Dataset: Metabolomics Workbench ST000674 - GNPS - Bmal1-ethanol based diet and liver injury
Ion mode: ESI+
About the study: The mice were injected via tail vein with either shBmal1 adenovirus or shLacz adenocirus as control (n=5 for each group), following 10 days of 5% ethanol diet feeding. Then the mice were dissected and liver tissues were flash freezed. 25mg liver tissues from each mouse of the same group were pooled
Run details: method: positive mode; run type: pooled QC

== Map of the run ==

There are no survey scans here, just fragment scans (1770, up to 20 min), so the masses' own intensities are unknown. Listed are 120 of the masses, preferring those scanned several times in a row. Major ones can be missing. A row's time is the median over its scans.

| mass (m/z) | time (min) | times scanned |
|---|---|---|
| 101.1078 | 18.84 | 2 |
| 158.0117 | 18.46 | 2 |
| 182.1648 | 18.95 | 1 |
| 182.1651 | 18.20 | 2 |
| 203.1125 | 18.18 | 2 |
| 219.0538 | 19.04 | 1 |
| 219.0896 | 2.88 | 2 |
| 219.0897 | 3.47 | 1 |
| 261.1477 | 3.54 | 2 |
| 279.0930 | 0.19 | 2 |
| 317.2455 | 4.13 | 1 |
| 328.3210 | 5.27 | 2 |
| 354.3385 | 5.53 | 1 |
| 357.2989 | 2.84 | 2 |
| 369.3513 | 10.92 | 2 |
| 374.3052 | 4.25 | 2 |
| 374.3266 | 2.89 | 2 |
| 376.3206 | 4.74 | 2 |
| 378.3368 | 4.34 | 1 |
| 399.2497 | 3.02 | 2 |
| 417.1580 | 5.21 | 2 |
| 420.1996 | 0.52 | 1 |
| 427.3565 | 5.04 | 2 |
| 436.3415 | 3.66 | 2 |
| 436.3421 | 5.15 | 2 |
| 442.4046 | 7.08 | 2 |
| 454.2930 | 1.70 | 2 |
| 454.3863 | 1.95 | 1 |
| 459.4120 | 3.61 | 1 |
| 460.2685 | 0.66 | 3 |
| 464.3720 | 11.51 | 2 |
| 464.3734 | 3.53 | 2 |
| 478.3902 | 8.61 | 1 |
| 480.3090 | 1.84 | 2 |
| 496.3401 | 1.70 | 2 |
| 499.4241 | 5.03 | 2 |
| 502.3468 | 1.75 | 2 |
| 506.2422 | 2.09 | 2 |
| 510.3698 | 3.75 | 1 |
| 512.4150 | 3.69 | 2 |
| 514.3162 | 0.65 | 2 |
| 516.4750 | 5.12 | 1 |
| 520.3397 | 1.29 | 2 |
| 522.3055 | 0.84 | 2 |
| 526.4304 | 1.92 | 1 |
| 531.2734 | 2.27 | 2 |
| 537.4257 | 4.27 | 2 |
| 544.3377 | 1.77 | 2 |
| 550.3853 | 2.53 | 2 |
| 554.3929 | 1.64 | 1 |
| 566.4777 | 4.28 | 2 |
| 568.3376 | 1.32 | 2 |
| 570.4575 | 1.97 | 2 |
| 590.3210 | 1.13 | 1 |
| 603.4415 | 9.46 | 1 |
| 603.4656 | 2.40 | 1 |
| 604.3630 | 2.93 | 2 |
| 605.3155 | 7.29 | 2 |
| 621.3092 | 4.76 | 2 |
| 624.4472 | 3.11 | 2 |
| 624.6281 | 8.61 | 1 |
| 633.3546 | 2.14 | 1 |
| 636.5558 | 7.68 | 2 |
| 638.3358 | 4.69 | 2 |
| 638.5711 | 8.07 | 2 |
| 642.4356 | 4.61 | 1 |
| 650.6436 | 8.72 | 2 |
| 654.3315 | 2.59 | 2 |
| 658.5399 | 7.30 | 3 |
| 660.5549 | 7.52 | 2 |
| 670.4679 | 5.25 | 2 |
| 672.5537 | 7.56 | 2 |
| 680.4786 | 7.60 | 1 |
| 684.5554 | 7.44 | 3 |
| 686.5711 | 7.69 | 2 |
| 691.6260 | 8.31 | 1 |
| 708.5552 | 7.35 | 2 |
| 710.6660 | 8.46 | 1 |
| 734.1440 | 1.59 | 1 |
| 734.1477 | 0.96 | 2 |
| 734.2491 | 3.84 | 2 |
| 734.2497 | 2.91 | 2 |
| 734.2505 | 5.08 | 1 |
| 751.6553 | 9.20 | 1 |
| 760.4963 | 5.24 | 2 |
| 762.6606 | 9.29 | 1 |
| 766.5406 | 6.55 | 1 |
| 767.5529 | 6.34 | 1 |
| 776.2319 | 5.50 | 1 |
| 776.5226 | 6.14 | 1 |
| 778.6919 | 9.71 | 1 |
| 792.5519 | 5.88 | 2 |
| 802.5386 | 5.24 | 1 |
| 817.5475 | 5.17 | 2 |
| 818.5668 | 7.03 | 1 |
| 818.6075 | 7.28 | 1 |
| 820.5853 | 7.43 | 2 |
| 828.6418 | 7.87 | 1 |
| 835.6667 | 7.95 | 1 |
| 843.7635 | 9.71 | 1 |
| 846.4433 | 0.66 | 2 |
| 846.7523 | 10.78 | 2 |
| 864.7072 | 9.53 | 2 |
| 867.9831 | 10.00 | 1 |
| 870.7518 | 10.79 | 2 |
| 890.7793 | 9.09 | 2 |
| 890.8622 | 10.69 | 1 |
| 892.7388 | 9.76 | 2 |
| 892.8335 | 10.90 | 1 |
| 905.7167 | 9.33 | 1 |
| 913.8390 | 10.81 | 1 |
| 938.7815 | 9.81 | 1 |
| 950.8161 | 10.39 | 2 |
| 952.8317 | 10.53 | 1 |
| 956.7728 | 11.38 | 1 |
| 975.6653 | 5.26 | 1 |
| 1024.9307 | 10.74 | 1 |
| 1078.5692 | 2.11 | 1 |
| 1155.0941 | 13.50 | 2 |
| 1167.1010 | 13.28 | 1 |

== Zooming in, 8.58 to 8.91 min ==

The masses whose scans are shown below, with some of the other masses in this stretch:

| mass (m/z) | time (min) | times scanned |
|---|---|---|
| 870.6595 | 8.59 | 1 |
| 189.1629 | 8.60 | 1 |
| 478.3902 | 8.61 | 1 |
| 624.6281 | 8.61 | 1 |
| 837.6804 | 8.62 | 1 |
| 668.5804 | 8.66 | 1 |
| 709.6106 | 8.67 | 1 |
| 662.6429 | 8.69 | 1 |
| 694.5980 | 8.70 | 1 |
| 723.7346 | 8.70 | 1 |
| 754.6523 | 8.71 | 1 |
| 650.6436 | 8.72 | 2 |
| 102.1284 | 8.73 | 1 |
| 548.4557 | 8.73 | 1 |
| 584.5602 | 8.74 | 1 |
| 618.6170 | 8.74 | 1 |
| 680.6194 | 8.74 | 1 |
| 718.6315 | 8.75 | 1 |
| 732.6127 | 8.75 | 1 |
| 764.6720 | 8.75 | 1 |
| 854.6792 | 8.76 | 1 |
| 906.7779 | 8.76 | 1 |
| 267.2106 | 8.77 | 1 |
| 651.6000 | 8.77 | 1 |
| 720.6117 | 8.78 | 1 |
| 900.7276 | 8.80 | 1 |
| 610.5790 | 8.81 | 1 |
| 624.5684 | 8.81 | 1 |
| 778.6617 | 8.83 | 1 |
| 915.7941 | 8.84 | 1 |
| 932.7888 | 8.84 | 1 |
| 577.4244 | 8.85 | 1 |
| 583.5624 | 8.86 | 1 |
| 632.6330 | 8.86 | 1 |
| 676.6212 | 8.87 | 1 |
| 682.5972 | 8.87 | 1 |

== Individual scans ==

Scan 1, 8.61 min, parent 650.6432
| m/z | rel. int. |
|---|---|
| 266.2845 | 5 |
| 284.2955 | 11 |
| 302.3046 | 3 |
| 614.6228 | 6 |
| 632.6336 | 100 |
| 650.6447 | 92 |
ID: Fragment formulas: 632.6336 C42H82NO2+, 614.6228 C42H80NO+, 284.2955 C18H38NO+. The ion is C42H84NO3+. Class: Sphingolipids.

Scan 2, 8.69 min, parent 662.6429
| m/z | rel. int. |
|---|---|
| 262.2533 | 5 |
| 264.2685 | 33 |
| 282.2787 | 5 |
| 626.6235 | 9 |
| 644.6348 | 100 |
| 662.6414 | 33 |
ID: Assigned ions: 644.6348 C43H82NO2+, 626.6235 C43H80NO+, 264.2685 C18H34N+. Level 3: Cer 18:1;O2/25:1 | C43H83NO3 | [M+H]+.

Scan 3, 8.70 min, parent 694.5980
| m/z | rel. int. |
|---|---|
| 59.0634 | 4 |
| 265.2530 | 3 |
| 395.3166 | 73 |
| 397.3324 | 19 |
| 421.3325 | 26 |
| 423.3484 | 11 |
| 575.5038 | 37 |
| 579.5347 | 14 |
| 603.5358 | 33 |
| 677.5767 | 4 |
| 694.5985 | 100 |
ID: Fragment formulas: 603.5358 C39H71O4+, 575.5038 C37H67O4+, 421.3325 C26H45O4+, 395.3166 C24H43O4+. Ion C42H80NO6+, likely [M+NH4]+ of C42H76O6; structure open.

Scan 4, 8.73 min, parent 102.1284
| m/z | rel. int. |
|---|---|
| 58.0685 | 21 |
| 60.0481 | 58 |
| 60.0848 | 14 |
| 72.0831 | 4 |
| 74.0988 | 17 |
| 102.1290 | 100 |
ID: Best ion formula, uncertain: C6H16N+. Much of the strong signal is not assigned to this ion.

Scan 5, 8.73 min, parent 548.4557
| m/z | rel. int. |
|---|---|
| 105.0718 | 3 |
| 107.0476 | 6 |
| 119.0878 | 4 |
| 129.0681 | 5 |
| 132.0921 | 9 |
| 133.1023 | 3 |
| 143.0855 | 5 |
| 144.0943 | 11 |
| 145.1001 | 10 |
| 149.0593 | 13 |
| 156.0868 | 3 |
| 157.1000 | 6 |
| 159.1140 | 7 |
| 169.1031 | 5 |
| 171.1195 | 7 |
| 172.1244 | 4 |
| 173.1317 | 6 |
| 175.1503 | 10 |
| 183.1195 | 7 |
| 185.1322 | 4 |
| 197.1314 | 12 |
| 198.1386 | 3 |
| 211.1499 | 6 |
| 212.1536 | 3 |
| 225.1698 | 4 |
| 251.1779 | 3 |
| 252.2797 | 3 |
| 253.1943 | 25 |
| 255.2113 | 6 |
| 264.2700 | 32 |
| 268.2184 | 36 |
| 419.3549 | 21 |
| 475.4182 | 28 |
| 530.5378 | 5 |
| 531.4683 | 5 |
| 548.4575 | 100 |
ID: Small ions: 143.0855 C11H11+, 133.1023 C10H13+. Formula: undetermined. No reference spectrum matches.

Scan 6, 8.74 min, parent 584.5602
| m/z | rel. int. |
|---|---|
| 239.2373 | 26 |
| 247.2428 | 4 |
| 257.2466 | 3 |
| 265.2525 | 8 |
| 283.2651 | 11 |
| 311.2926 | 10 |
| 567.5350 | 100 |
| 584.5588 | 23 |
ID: Assigned product ions: 567.5350 C36H71O4+, 283.2651 C18H35O2+, 239.2373 C16H31O+. Ion C36H74NO4+, likely [M+NH4]+ of C36H70O4; structure open.

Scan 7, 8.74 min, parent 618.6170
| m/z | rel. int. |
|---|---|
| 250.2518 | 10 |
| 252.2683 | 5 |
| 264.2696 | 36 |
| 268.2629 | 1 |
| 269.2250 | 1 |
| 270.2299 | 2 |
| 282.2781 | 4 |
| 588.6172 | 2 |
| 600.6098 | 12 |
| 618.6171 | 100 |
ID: Assigned ions: 600.6098 C41H78NO+, 264.2696 C18H34N+, 252.2683 C17H34N+, 250.2518 C17H32N+. The ion is C41H80NO2+.

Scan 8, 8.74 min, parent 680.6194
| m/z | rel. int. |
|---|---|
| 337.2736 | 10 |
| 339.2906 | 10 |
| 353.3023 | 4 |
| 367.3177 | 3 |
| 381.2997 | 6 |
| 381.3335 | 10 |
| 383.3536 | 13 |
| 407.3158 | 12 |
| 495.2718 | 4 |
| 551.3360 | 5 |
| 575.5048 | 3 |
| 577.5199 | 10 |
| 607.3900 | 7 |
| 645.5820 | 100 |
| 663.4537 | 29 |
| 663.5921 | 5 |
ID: Assigned ions: 645.5820 C42H77O4+, 383.3536 C24H47O3+, 337.2736 C21H37O3+. Ion C42H82NO5+, likely [M+NH4]+ of C42H78O5; structure open.

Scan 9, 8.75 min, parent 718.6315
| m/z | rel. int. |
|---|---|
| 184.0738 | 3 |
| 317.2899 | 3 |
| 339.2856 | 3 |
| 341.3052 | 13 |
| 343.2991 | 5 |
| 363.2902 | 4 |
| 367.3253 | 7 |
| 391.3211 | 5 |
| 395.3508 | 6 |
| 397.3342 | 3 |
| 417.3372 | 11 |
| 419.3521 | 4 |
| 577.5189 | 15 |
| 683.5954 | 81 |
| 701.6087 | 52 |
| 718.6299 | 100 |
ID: Assigned product ions: 701.6087 C45H81O5+, 683.5954 C45H79O4+, 577.5189 C37H69O4+, 417.3372 C27H45O3+, 395.3508 C25H47O3+, 341.3052 C21H41O3+. Best ion formula, uncertain: C45H84NO5+.

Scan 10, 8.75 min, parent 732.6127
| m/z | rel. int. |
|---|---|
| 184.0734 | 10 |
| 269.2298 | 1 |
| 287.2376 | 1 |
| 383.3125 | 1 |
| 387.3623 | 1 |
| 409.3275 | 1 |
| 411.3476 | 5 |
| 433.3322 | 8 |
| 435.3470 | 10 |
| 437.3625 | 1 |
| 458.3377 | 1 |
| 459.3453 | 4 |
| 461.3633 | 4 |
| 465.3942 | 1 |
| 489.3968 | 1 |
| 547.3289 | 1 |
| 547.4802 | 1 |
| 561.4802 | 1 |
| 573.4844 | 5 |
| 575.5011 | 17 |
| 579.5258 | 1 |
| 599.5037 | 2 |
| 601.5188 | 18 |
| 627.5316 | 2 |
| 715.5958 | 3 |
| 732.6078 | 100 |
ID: Peaks explained: 601.5188 C39H69O4+, 575.5011 C37H67O4+, 435.3470 C27H47O4+. Level 3: TG 42:4 | C45H78O6 | [M+NH4]+.

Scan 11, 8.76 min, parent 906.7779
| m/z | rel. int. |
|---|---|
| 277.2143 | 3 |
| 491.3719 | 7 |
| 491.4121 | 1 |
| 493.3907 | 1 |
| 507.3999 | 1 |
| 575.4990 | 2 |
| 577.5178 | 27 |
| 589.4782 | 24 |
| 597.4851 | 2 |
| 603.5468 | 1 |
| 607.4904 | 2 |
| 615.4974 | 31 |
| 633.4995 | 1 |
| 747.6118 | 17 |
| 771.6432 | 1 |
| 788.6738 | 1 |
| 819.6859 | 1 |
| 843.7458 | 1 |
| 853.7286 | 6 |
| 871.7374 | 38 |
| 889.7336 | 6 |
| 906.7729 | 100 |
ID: Assigned product ions: 871.7374 C55H99O7+, 577.5178 C37H69O4+. Best ion formula, uncertain: C55H104NO8+.

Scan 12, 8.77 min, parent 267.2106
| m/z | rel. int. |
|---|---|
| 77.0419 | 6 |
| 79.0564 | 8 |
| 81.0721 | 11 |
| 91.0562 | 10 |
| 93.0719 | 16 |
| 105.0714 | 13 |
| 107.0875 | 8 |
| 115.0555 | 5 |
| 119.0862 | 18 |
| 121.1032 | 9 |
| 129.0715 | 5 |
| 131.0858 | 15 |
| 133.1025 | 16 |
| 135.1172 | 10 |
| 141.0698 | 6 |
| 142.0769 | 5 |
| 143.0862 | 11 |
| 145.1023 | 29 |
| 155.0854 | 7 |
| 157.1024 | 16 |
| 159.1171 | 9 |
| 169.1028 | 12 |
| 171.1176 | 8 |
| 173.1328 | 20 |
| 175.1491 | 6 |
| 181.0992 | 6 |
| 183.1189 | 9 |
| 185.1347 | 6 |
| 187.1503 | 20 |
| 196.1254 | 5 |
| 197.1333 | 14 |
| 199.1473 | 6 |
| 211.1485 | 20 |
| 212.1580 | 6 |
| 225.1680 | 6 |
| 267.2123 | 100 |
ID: Assigned product ions: 211.1485 C16H19+, 173.1328 C13H17+, 145.1023 C11H13+, 119.0862 C9H11+. The ion is C20H27+.

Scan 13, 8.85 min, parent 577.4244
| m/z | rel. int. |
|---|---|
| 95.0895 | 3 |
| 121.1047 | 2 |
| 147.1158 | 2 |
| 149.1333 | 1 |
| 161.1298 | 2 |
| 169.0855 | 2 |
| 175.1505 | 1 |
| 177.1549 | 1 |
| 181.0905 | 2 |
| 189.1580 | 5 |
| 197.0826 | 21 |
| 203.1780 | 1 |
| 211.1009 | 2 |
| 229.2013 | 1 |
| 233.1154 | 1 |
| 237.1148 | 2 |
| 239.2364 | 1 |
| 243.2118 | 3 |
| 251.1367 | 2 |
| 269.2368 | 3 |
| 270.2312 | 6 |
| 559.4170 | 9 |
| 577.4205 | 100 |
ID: Losses from the precursor: H2O to 559.4170. Small ions: 149.1333 C11H17+. Formula: undetermined. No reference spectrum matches.

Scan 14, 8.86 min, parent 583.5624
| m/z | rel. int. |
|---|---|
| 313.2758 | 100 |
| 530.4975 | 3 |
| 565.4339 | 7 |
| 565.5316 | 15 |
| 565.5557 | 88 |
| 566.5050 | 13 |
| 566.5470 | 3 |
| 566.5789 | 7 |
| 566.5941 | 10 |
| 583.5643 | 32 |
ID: Tentative formulas, best first: C37H75O4+, score 0.87. If right, neutral C37H74O4, [M+H]+. If C37H75O4+: assigned ions: 565.5557 C37H73O3+, 313.2758 C19H37O3+. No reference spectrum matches.

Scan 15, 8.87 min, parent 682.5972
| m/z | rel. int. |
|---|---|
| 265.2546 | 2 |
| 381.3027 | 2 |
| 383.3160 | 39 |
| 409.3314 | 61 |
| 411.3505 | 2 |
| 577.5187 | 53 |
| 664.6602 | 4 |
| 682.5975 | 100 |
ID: [M+NH4]+ of TG 38:1, C41H76O6 (rule-based lipid annotation). Only the total of carbons and double bonds is known.

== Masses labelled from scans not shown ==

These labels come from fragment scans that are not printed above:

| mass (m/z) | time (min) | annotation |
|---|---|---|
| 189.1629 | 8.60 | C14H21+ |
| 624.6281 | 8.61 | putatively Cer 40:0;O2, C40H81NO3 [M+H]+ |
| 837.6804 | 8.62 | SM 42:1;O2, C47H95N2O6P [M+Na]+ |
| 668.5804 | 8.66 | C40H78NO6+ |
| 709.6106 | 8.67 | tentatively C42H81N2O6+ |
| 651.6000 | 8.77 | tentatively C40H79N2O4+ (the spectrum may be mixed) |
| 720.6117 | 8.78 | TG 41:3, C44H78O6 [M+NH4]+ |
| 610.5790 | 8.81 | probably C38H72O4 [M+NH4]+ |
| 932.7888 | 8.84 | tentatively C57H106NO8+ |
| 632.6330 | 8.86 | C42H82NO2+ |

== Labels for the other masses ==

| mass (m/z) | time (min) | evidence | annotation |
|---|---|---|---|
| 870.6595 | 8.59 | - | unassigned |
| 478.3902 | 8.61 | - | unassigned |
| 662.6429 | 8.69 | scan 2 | Cer 18:1;O2/25:1, C43H83NO3 [M+H]+ |
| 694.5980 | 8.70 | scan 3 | probably C42H76O6 [M+NH4]+ |
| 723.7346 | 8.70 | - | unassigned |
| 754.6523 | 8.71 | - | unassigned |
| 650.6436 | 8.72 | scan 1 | C42H84NO3+ |
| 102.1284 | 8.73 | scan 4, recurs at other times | tentatively C6H16N+ (the spectrum may be mixed) (perhaps background, or a peak's tail) |
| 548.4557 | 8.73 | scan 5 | unassigned |
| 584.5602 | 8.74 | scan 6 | probably C36H70O4 [M+NH4]+ |
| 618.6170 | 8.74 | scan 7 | C41H80NO2+ |
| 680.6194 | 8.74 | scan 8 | probably C42H78O5 [M+NH4]+ |
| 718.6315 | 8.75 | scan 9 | tentatively C45H84NO5+ |
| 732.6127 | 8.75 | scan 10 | TG 42:4, C45H78O6 [M+NH4]+ |
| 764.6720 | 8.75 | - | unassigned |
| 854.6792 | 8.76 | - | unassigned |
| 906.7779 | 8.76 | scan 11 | tentatively C55H104NO8+ |
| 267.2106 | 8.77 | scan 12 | C20H27+ |
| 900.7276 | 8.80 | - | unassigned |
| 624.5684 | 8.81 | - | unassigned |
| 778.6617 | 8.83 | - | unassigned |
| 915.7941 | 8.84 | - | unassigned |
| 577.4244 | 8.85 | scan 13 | unassigned |
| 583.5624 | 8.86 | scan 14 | unassigned |
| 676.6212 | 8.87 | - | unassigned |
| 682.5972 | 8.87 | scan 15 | TG 38:1, C41H76O6 [M+NH4]+ |